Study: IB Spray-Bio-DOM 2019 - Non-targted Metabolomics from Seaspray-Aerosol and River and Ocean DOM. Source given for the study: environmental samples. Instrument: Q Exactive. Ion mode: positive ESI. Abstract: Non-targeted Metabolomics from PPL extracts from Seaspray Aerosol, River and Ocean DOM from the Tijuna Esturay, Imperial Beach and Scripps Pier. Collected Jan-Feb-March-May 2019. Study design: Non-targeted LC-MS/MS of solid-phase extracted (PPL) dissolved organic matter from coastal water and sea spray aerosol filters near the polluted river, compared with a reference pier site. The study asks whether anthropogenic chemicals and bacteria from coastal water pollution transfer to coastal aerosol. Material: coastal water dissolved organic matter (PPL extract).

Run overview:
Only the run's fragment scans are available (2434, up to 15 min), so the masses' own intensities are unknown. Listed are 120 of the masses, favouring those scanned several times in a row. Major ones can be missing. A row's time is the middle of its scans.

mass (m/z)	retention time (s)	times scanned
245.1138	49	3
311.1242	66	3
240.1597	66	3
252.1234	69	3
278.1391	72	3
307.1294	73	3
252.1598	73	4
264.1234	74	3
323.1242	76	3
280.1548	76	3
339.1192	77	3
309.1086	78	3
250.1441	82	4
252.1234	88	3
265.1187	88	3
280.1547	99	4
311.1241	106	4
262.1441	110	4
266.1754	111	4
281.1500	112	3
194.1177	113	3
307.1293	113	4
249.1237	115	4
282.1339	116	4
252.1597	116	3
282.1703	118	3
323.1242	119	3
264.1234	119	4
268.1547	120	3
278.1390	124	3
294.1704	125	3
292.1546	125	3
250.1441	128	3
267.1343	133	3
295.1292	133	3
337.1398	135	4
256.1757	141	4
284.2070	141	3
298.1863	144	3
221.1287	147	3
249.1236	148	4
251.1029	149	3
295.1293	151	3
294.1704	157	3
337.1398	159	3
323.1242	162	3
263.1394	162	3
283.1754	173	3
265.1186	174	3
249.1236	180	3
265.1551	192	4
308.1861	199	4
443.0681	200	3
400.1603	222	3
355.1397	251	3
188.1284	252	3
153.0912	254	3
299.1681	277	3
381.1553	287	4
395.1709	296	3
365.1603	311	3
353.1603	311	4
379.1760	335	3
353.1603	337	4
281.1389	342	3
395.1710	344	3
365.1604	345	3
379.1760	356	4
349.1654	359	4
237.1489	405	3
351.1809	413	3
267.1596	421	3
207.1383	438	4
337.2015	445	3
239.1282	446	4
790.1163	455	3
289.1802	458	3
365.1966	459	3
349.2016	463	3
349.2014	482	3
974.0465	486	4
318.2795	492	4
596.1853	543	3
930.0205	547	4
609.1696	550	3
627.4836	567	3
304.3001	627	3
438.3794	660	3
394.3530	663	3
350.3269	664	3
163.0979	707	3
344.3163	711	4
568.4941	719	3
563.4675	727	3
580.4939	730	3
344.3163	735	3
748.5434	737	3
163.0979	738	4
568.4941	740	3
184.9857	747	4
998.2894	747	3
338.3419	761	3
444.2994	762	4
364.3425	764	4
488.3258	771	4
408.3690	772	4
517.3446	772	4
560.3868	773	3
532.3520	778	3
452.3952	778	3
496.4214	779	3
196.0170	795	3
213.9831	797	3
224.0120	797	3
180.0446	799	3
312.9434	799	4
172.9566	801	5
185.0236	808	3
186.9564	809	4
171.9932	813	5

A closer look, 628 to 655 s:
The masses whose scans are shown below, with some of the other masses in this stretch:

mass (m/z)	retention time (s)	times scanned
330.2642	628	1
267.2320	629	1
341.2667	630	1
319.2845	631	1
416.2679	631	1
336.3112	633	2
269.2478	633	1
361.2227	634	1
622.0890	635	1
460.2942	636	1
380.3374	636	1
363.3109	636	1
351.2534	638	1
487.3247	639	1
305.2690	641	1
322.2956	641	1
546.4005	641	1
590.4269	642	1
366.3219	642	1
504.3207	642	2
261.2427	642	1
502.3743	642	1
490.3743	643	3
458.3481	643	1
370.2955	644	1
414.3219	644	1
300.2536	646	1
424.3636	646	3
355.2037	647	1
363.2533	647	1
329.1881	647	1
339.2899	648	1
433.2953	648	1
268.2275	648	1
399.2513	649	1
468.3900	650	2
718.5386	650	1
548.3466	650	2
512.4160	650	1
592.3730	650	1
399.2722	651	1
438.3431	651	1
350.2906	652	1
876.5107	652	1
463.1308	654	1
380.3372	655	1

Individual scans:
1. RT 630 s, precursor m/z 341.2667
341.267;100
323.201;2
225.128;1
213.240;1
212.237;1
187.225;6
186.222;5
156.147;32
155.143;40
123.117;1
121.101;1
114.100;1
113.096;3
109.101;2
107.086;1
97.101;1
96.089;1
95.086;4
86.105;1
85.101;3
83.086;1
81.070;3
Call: [M+Na]+ of C18H38O4; probably Triethylene Glycol Monododecyl Ether, CCCCCCCCCCCCOCCOCCOCCO or a near isomer. Class: Organooxygen compounds. Another ion of the same compound would help confirm this.
Annotated peaks: 341.267 precursor | 155.143 C10H19O+ | 113.096 C7H13O+ | 109.101 C8H13+ | 95.086 C7H11+ | 85.101 C6H13+ | 81.070 C6H9+

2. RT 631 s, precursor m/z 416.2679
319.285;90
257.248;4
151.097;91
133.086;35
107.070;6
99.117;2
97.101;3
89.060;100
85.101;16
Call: [M+NH4]+ of C18H38O7S; probably 2-[2-(2-dodecoxyethoxy)ethoxy]ethyl hydrogen sulfate, CCCCCCCCCCCCOCCOCCOCCOS(=O)(=O)O or a near isomer. Class: Organic sulfuric acids and derivatives.
Annotated peaks: 319.285 C18H39O4+ (loss of H3NO3S) | 257.248 C16H33O2+ | 151.097 C6H15O4+ | 133.086 C6H13O3+ | 107.070 C4H11O3+ | 89.060 C4H9O2+ | 85.101 C6H13+

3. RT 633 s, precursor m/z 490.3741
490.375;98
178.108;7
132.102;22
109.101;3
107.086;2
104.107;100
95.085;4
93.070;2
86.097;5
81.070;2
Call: [M+H]+ of C26H51NO7; probably LDGCC 16:0, CCCCCCCCCCCCCCCC(=O)OCC(O)COC(OCC[N+](C)(C)C)C(=O)[O-] or a near isomer.
Annotated peaks: 490.375 precursor | 178.108 C7H16NO4+ | 132.102 C6H14NO2+ | 104.107 C5H14NO+ | 95.085 C7H11+ | 86.097 C5H12N+

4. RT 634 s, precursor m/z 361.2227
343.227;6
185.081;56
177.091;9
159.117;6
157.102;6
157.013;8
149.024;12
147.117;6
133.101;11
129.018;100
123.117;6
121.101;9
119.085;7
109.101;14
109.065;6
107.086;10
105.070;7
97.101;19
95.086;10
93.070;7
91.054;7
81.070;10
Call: Tentatively Tributyl citrate, CCCCOC(=O)CC(O)(CC(=O)OCCCC)C(=O)OCCCC or a related isomer (C18H32O7, [M+H]+).
Annotated peaks: 185.081 C9H13O4+ (loss of C9H20O3) | 177.091 C11H13O2+ | 159.117 C12H15+ | 157.102 C12H13+ | 157.013 C6H5O5+ | 149.024 C8H5O3+ | 147.117 C11H15+ | 133.101 C10H13+ | 129.018 C5H5O4+ | 123.117 C9H15+ | 121.101 C9H13+ | 119.085 C9H11+ | 109.101 C8H13+ | 109.065 C7H9O+ | 107.086 C8H11+ | 105.070 C8H9+ | 97.101 C7H13+ | 95.086 C7H11+ | 93.070 C7H9+ | 91.054 C7H7+ | 81.070 C6H9+

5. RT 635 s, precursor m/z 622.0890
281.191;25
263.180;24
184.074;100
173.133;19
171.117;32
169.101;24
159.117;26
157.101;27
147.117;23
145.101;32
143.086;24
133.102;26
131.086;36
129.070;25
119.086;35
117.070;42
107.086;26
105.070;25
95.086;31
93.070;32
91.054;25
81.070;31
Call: Tentative formulas, best first: C22H24NO20+, score 0.77. Assuming C22H24NO20+: peaks explained: 173.133 C13H17+, 171.117 C13H15+, 169.101 C13H13+, 159.117 C12H15+, 157.101 C12H13+, 147.117 C11H15+, 145.101 C11H13+, 143.086 C11H11+, 133.102 C10H13+, 131.086 C10H11+, 129.070 C10H9+, 119.086 C9H11+, 117.070 C9H9+, 107.086 C8H11+, 105.070 C8H9+, 95.086 C7H11+, 93.070 C7H9+, 91.054 C7H7+, 81.070 C6H9+.

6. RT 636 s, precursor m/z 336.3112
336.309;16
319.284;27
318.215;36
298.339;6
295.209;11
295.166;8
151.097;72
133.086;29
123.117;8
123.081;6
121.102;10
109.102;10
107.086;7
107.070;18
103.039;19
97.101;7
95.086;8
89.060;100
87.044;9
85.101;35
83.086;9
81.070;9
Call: Comes out with scan 1, and the two masses fit one molecule, C18H38O4, as [M+Na]+ there and [M+NH4]+ here. Tentatively Triethylene Glycol Monododecyl Ether, CCCCCCCCCCCCOCCOCCOCCO or a related isomer (C18H38O4, [M+NH4]+). Class: Organooxygen compounds.
Annotated peaks: 336.309 precursor | 319.284 C18H39O4+ (loss of NH3) | 151.097 C6H15O4+ (loss of C12H27N) | 123.117 C9H15+ | 123.081 C8H11O+ | 121.102 C9H13+ | 109.102 C8H13+ | 107.086 C8H11+ | 107.070 C4H11O3+ | 103.039 C4H7O3+ | 97.101 C7H13+ | 95.086 C7H11+ | 87.044 C4H7O2+ | 85.101 C6H13+ | 83.086 C6H11+ | 81.070 C6H9+

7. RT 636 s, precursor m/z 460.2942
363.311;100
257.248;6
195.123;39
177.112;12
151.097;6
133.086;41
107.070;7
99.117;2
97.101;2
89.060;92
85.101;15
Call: [M+NH4]+ of C20H42O8S; probably CCCCCCCCCCCCOCCOCCOCCOCCOS(=O)(=O)O or a near isomer. Class: Organic sulfuric acids and derivatives.
Annotated peaks: 363.311 C20H43O5+ (loss of H3NO3S) | 257.248 C16H33O2+ | 195.123 C8H19O5+ | 177.112 C8H17O4+ | 151.097 C6H15O4+ | 133.086 C6H13O3+ | 107.070 C4H11O3+ | 89.060 C4H9O2+ | 85.101 C6H13+

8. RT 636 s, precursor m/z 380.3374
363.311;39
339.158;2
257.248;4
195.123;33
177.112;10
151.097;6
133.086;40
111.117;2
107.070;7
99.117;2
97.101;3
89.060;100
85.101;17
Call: [M+NH4]+ of C20H42O5; probably 3,6,9,12-Tetraoxatetracosan-1-ol, CCCCCCCCCCCCOCCOCCOCCOCCO or a near isomer. Class: Organooxygen compounds.
Annotated peaks: 363.311 C20H43O5+ (loss of NH3) | 195.123 C8H19O5+ (loss of C12H27N) | 151.097 C6H15O4+ | 107.070 C4H11O3+ | 85.101 C6H13+

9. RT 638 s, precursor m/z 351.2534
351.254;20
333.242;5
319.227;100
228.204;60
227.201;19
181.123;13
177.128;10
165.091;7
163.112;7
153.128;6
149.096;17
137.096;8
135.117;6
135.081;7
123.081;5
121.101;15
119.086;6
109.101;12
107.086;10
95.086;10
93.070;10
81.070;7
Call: Likely formula C21H34O4 ([M+H]+, ion C21H35O4+).
Annotated peaks: 351.254 precursor | 333.242 C21H33O3+ (loss of H2O) | 319.227 C20H31O3+ (loss of CH4O) | 227.201 C14H27O2+ (loss of C7H8O2) | 181.123 C11H17O2+ (loss of C10H18O2) | 177.128 C12H17O+ (loss of C9H18O3) | 165.091 C10H13O2+ (loss of C11H22O2) | 163.112 C11H15O+ (loss of C10H20O3) | 153.128 C10H17O+ (loss of C11H18O3) | 149.096 C10H13O+ | 137.096 C9H13O+ | 135.117 C10H15+ | 135.081 C9H11O+ | 123.081 C8H11O+ | 121.101 C9H13+ | 119.086 C9H11+ | 109.101 C8H13+ | 107.086 C8H11+ | 95.086 C7H11+ | 93.070 C7H9+ | 81.070 C6H9+

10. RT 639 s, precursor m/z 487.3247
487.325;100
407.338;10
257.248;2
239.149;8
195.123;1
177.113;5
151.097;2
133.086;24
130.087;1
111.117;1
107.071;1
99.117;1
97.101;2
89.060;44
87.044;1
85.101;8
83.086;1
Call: Fragments with one fitting formula: 133.086 C6H13O3+, 89.060 C4H9O2+, 85.101 C6H13+. Tentative formulas, best first: C24H48NaO8+, score 0.27.

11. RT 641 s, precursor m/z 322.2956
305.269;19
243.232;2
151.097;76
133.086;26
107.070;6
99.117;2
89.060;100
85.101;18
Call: Tentatively 2-[2-(2-undecoxyethoxy)ethoxy]ethanol, CCCCCCCCCCCOCCOCCOCCO or a related isomer (C17H36O4, [M+NH4]+). Class: Organooxygen compounds.
Annotated peaks: 305.269 C17H37O4+ (loss of NH3) | 151.097 C6H15O4+ (loss of C11H25N) | 107.070 C4H11O3+ | 85.101 C6H13+

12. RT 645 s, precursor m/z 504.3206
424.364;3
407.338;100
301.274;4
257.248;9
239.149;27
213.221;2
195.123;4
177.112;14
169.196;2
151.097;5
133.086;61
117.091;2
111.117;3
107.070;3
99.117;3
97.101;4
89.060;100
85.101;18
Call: [M+NH4]+ of C22H46O9S; probably C12-alkyl-5-ethoxy-sulfate, CCCCCCCCCCCCOCCOCCOCCOCCOCCOS(=O)(=O)O or a near isomer. Class: Organic sulfuric acids and derivatives.
Annotated peaks: 407.338 C22H47O6+ (loss of H3NO3S) | 301.274 C18H37O3+ | 257.248 C16H33O2+ | 239.149 C10H23O6+ | 177.112 C8H17O4+ | 151.097 C6H15O4+ | 133.086 C6H13O3+ | 97.101 C7H13+ | 89.060 C4H9O2+ | 85.101 C6H13+

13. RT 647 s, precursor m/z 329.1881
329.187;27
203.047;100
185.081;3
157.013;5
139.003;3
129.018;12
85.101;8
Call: Tentative composition C17H30O4P+.
Possible structures for C17H29O4P [M+H]+ (probability): CCCCCCCCCc1ccc(OP(=O)(OC)OC)cc1 (in silico), p=0.15 | other, p=0.85
Annotated peaks: 329.187 precursor | 203.047 C8H12O4P+ (loss of C9H18) | 85.101 C6H13+

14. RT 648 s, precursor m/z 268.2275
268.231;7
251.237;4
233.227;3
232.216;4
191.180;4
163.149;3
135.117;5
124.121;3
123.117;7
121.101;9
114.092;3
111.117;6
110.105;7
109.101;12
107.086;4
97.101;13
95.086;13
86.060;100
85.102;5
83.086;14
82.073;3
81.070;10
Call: The ion is C16H30NO2+.
Annotated peaks: 268.231 precursor | 191.180 C14H23+ (loss of C2H7NO2) | 135.117 C10H15+ (loss of C6H15NO2) | 123.117 C9H15+ (loss of C7H15NO2) | 121.101 C9H13+ (loss of C7H17NO2) | 111.117 C8H15+ (loss of C8H15NO2) | 109.101 C8H13+ (loss of C8H17NO2) | 97.101 C7H13+ (loss of C9H17NO2) | 95.086 C7H11+ (loss of C9H19NO2) | 86.060 C4H8NO+ (loss of C12H22O) | 85.102 C6H13+ (loss of C10H17NO2) | 83.086 C6H11+ (loss of C10H19NO2) | 81.070 C6H9+ (loss of C10H21NO2)

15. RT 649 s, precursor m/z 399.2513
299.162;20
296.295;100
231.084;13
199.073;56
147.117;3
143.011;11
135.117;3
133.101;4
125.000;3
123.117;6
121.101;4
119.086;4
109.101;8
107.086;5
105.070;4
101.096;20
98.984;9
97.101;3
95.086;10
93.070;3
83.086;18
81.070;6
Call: Likely Tri(butoxyethyl)phosphate, CCCCOCCOP(=O)(OCCOCCCC)OCCOCCCC (C18H39O7P, [M+H]+).
Possible structures for C18H39O7P [M+H]+ (probability): Tri(butoxyethyl)phosphate, CCCCOCCOP(=O)(OCCOCCCC)OCCOCCCC, p=0.88 | other, p=0.12
Annotated peaks: 299.162 C12H28O6P+ (loss of C6H12O) | 199.073 C6H16O5P+ | 143.011 C2H8O5P+ | 123.117 C9H15+ | 121.101 C9H13+ | 109.101 C8H13+ | 107.086 C8H11+ | 101.096 C6H13O+ | 98.984 H4O4P+ | 95.086 C7H11+ | 83.086 C6H11+ | 81.070 C6H9+

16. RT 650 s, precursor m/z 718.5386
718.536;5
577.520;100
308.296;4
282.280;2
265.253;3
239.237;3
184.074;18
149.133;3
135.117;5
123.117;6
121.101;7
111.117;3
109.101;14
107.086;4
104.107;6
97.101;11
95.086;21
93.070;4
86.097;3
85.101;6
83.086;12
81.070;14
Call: The ion is C39H77NO8P+. Class: Glycerophospholipids.
Annotated peaks: 718.536 precursor | 577.520 C37H69O4+ (loss of C2H8NO4P) | 184.074 C5H15NO4P+ | 135.117 C10H15+ | 123.117 C9H15+ | 121.101 C9H13+ | 109.101 C8H13+ | 104.107 C5H14NO+ | 97.101 C7H13+ | 95.086 C7H11+ | 93.070 C7H9+ | 85.101 C6H13+ | 83.086 C6H11+ | 81.070 C6H9+

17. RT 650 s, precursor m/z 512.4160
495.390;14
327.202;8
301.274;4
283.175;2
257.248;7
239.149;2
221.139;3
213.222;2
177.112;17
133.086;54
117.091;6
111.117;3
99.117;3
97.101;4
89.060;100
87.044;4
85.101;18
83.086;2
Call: [M+NH4]+ of C26H54O8; probably Dodecylheptaglycol, CCCCCCCCCCCCOCCOCCOCCOCCOCCOCCOCCO or a near isomer. Class: Organooxygen compounds.
Annotated peaks: 495.390 C26H55O8+ (loss of NH3) | 327.202 C14H31O8+ (loss of C12H27N) | 257.248 C16H33O2+ | 177.112 C8H17O4+ | 133.086 C6H13O3+ | 117.091 C6H13O2+ | 89.060 C4H9O2+ | 85.101 C6H13+

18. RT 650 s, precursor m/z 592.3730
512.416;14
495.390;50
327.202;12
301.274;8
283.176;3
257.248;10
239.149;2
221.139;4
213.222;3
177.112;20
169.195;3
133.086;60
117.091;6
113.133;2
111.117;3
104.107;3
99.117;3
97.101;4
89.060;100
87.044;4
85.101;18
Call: Tentatively CCCCCCCCCCCCOCCOCCOCCOCCOCCOCCOCCOS(=O)(=O)O or a related isomer (C26H54O11S, [M+NH4]+). Class: Organic sulfuric acids and derivatives.
Annotated peaks: 495.390 C26H55O8+ (loss of H3NO3S) | 327.202 C14H31O8+ | 301.274 C18H37O3+ | 257.248 C16H33O2+ | 177.112 C8H17O4+ | 133.086 C6H13O3+ | 117.091 C6H13O2+ | 97.101 C7H13+ | 89.060 C4H9O2+ | 85.101 C6H13+

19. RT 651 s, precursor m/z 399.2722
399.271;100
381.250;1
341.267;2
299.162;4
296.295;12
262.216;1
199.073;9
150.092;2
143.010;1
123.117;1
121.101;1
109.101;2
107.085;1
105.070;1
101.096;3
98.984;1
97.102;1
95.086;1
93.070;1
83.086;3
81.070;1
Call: Likely formula C20H40O6 ([M+Na]+, ion C20H40NaO6+). Another ion of the same compound would help confirm this.
Annotated peaks: 399.271 precursor | 341.267 C18H38NaO4+ (loss of C2H2O2) | 123.117 C9H15+ | 121.101 C9H13+ | 109.101 C8H13+ | 107.085 C8H11+ | 105.070 C8H9+ | 101.096 C6H13O+ | 97.102 C7H13+ | 95.086 C7H11+ | 93.070 C7H9+ | 83.086 C6H11+ | 81.070 C6H9+

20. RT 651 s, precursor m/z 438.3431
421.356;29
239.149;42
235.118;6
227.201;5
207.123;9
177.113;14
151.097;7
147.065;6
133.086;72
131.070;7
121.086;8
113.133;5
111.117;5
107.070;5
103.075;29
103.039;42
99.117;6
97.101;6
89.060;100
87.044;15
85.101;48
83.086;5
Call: Likely formula C22H44O7 ([M+NH4]+, ion C22H48NO7+).
Annotated peaks: 239.149 C10H23O6+ (loss of C12H25NO) | 235.118 C10H19O6+ | 227.201 C14H27O2+ | 207.123 C9H19O5+ | 177.113 C8H17O4+ | 151.097 C6H15O4+ | 147.065 C6H11O4+ | 133.086 C6H13O3+ | 131.070 C6H11O3+ | 121.086 C5H13O3+ | 113.133 C8H17+ | 111.117 C8H15+ | 107.070 C4H11O3+ | 103.075 C5H11O2+ | 103.039 C4H7O3+ | 99.117 C7H15+ | 97.101 C7H13+ | 89.060 C4H9O2+ | 87.044 C4H7O2+ | 85.101 C6H13+ | 83.086 C6H11+

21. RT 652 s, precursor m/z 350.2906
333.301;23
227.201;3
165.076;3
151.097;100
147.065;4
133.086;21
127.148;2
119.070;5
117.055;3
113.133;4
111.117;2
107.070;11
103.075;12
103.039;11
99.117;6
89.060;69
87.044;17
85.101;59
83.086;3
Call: Tentative composition C18H40NO5+.
Annotated peaks: 151.097 C6H15O4+ (loss of C12H25NO) | 147.065 C6H11O4+ | 119.070 C5H11O3+ | 113.133 C8H17+ | 107.070 C4H11O3+ | 103.075 C5H11O2+ | 103.039 C4H7O3+ | 99.117 C7H15+ | 87.044 C4H7O2+ | 85.101 C6H13+

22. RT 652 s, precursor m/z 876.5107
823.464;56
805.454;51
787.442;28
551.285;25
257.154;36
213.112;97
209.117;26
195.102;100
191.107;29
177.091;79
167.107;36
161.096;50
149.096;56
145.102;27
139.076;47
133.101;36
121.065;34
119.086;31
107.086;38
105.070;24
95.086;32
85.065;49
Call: Tentatively CC1=CC(C)CC2(C)CCC(O2)C23CCC(C)(CC(O2)C2OC(C)(CC2=O)C2OC4(CCCC(O4)C(C)C(=O)OC4CC(C5(O)OCCC(C)C5O)OC4C=C1)CCC2O)O3 or a related isomer (C47H70O14, [M+NH4]+).
Annotated peaks: 823.464 C47H67O12+ (loss of 2 H2O + NH3) | 805.454 C47H65O11+ | 787.442 C47H63O10+ | 551.285 C29H43O10+ | 257.154 C17H21O2+ | 213.112 C11H17O4+ | 209.117 C12H17O3+ | 195.102 C11H15O3+ | 191.107 C12H15O2+ | 177.091 C11H13O2+ | 167.107 C10H15O2+ | 161.096 C11H13O+ | 149.096 C10H13O+ | 145.102 C11H13+ | 139.076 C8H11O2+ | 133.101 C10H13+ | 121.065 C8H9O+ | 119.086 C9H11+ | 107.086 C8H11+ | 105.070 C8H9+ | 95.086 C7H11+ | 85.065 C5H9O+

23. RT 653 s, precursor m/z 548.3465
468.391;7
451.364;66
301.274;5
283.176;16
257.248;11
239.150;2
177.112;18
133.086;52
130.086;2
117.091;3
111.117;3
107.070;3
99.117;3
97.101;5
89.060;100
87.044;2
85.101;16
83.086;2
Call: Tentatively CCCCCCCCCCCCOCCOCCOCCOCCOCCOCCOS(=O)(=O)O or a related isomer (C24H50O10S, [M+NH4]+). Class: Organic sulfuric acids and derivatives.
Annotated peaks: 451.364 C24H51O7+ (loss of H3NO3S) | 301.274 C18H37O3+ | 283.176 C12H27O7+ | 257.248 C16H33O2+ | 177.112 C8H17O4+ | 133.086 C6H13O3+ | 97.101 C7H13+ | 89.060 C4H9O2+ | 85.101 C6H13+

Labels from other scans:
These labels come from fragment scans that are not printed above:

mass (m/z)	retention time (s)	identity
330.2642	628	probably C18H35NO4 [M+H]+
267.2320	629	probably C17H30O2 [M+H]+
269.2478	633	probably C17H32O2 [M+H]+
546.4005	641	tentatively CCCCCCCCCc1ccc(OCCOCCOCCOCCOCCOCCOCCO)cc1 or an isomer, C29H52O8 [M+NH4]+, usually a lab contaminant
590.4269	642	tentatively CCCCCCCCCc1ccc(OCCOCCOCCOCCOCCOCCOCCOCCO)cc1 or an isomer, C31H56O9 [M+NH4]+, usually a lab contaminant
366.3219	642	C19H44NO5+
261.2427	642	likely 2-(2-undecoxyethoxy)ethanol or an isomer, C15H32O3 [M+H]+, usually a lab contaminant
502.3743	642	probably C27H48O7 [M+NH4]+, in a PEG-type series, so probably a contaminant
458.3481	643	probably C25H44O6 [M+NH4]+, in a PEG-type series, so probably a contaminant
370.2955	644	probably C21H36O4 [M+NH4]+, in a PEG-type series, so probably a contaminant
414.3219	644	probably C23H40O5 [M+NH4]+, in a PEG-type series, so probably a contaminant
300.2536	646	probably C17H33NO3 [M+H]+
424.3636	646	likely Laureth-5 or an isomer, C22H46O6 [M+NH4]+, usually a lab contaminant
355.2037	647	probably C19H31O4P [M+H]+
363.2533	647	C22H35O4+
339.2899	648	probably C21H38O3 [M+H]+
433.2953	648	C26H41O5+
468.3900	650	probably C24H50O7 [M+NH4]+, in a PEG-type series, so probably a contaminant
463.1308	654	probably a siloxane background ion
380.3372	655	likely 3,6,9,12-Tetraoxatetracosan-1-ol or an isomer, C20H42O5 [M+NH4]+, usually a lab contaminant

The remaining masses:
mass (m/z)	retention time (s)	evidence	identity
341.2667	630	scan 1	likely Triethylene Glycol Monododecyl Ether or an isomer, C18H38O4 [M+Na]+, usually a lab contaminant
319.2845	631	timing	probably [M+H]+ of the molecule that gives 341.2667 (likely Triethylene Glycol Monododecyl Ether or an isomer), usually a lab contaminant
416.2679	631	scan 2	likely 2-[2-(2-dodecoxyethoxy)ethoxy]ethyl hydrogen sulfate or an isomer, C18H38O7S [M+NH4]+, usually a lab contaminant
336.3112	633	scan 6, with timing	probably [M+NH4]+ of the molecule that gives 341.2667 (likely Triethylene Glycol Monododecyl Ether or an isomer), usually a lab contaminant
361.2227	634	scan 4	tentatively Tributyl citrate or an isomer, C18H32O7 [M+H]+, usually a lab contaminant
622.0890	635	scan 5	unknown
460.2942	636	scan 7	likely CCCCCCCCCCCCOCCOCCOCCOCCOS(=O)(=O)O or an isomer, C20H42O8S [M+NH4]+, usually a lab contaminant
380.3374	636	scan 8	likely 3,6,9,12-Tetraoxatetracosan-1-ol or an isomer, C20H42O5 [M+NH4]+, usually a lab contaminant
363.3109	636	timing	probably [M+H]+ of the molecule that gives 380.3374 (likely 3,6,9,12-Tetraoxatetracosan-1-ol or an isomer), usually a lab contaminant
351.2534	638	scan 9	probably C21H34O4 [M+H]+
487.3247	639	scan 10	unknown
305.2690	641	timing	probably [M+H]+ of the molecule that gives 322.2956 (tentatively 2-[2-(2-undecoxyethoxy)ethoxy]ethanol or an isomer), usually a lab contaminant
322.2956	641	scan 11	tentatively 2-[2-(2-undecoxyethoxy)ethoxy]ethanol or an isomer, C17H36O4 [M+NH4]+, usually a lab contaminant
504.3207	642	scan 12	likely C12-alkyl-5-ethoxy-sulfate or an isomer, C22H46O9S [M+NH4]+, usually a lab contaminant
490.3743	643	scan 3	likely LDGCC 16:0 or an isomer, C26H51NO7 [M+H]+
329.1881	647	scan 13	tentatively C17H30O4P+
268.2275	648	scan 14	C16H30NO2+
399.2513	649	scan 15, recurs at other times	likely Tri(butoxyethyl)phosphate, C18H39O7P [M+H]+, usually a lab contaminant (perhaps background, or a peak's tail)
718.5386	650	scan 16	C39H77NO8P+
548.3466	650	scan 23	tentatively CCCCCCCCCCCCOCCOCCOCCOCCOCCOCCOS(=O)(=O)O or an isomer, C24H50O10S [M+NH4]+, usually a lab contaminant
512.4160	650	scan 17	likely Dodecylheptaglycol or an isomer, C26H54O8 [M+NH4]+, usually a lab contaminant
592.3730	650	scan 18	tentatively CCCCCCCCCCCCOCCOCCOCCOCCOCCOCCOCCOS(=O)(=O)O or an isomer, C26H54O11S [M+NH4]+, usually a lab contaminant
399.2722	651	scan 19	probably C20H40O6 [M+Na]+
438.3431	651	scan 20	probably C22H44O7 [M+NH4]+
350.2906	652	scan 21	tentatively C18H40NO5+
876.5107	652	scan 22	tentatively CC1=CC(C)CC2(C)CCC(O2)C23CCC(C)(CC(O2)C2OC(C)(CC2=O)C2OC4(CCCC(O4)C(C)C(=O)OC4CC(C5(O)OCCC(C)C5O)OC4C=C1)CCC2O)O3 or an isomer, C47H70O14 [M+NH4]+

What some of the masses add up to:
- At 630 s, 3 masses probably come from one molecule, likely Triethylene Glycol Monododecyl Ether or an isomer (C18H38O4), usually a lab contaminant: 341.2667 [M+Na]+, 319.2845 [M+H]+ and 336.3112 [M+NH4]+.
- At 636 s, 2 masses probably come from one molecule, likely 3,6,9,12-Tetraoxatetracosan-1-ol or an isomer (C20H42O5), usually a lab contaminant: 380.3374 [M+NH4]+ and 363.3109 [M+H]+.
- At 641 s, 2 masses probably come from one molecule, tentatively 2-[2-(2-undecoxyethoxy)ethoxy]ethanol or an isomer (C17H36O4), usually a lab contaminant: 322.2956 [M+NH4]+ and 305.2690 [M+H]+.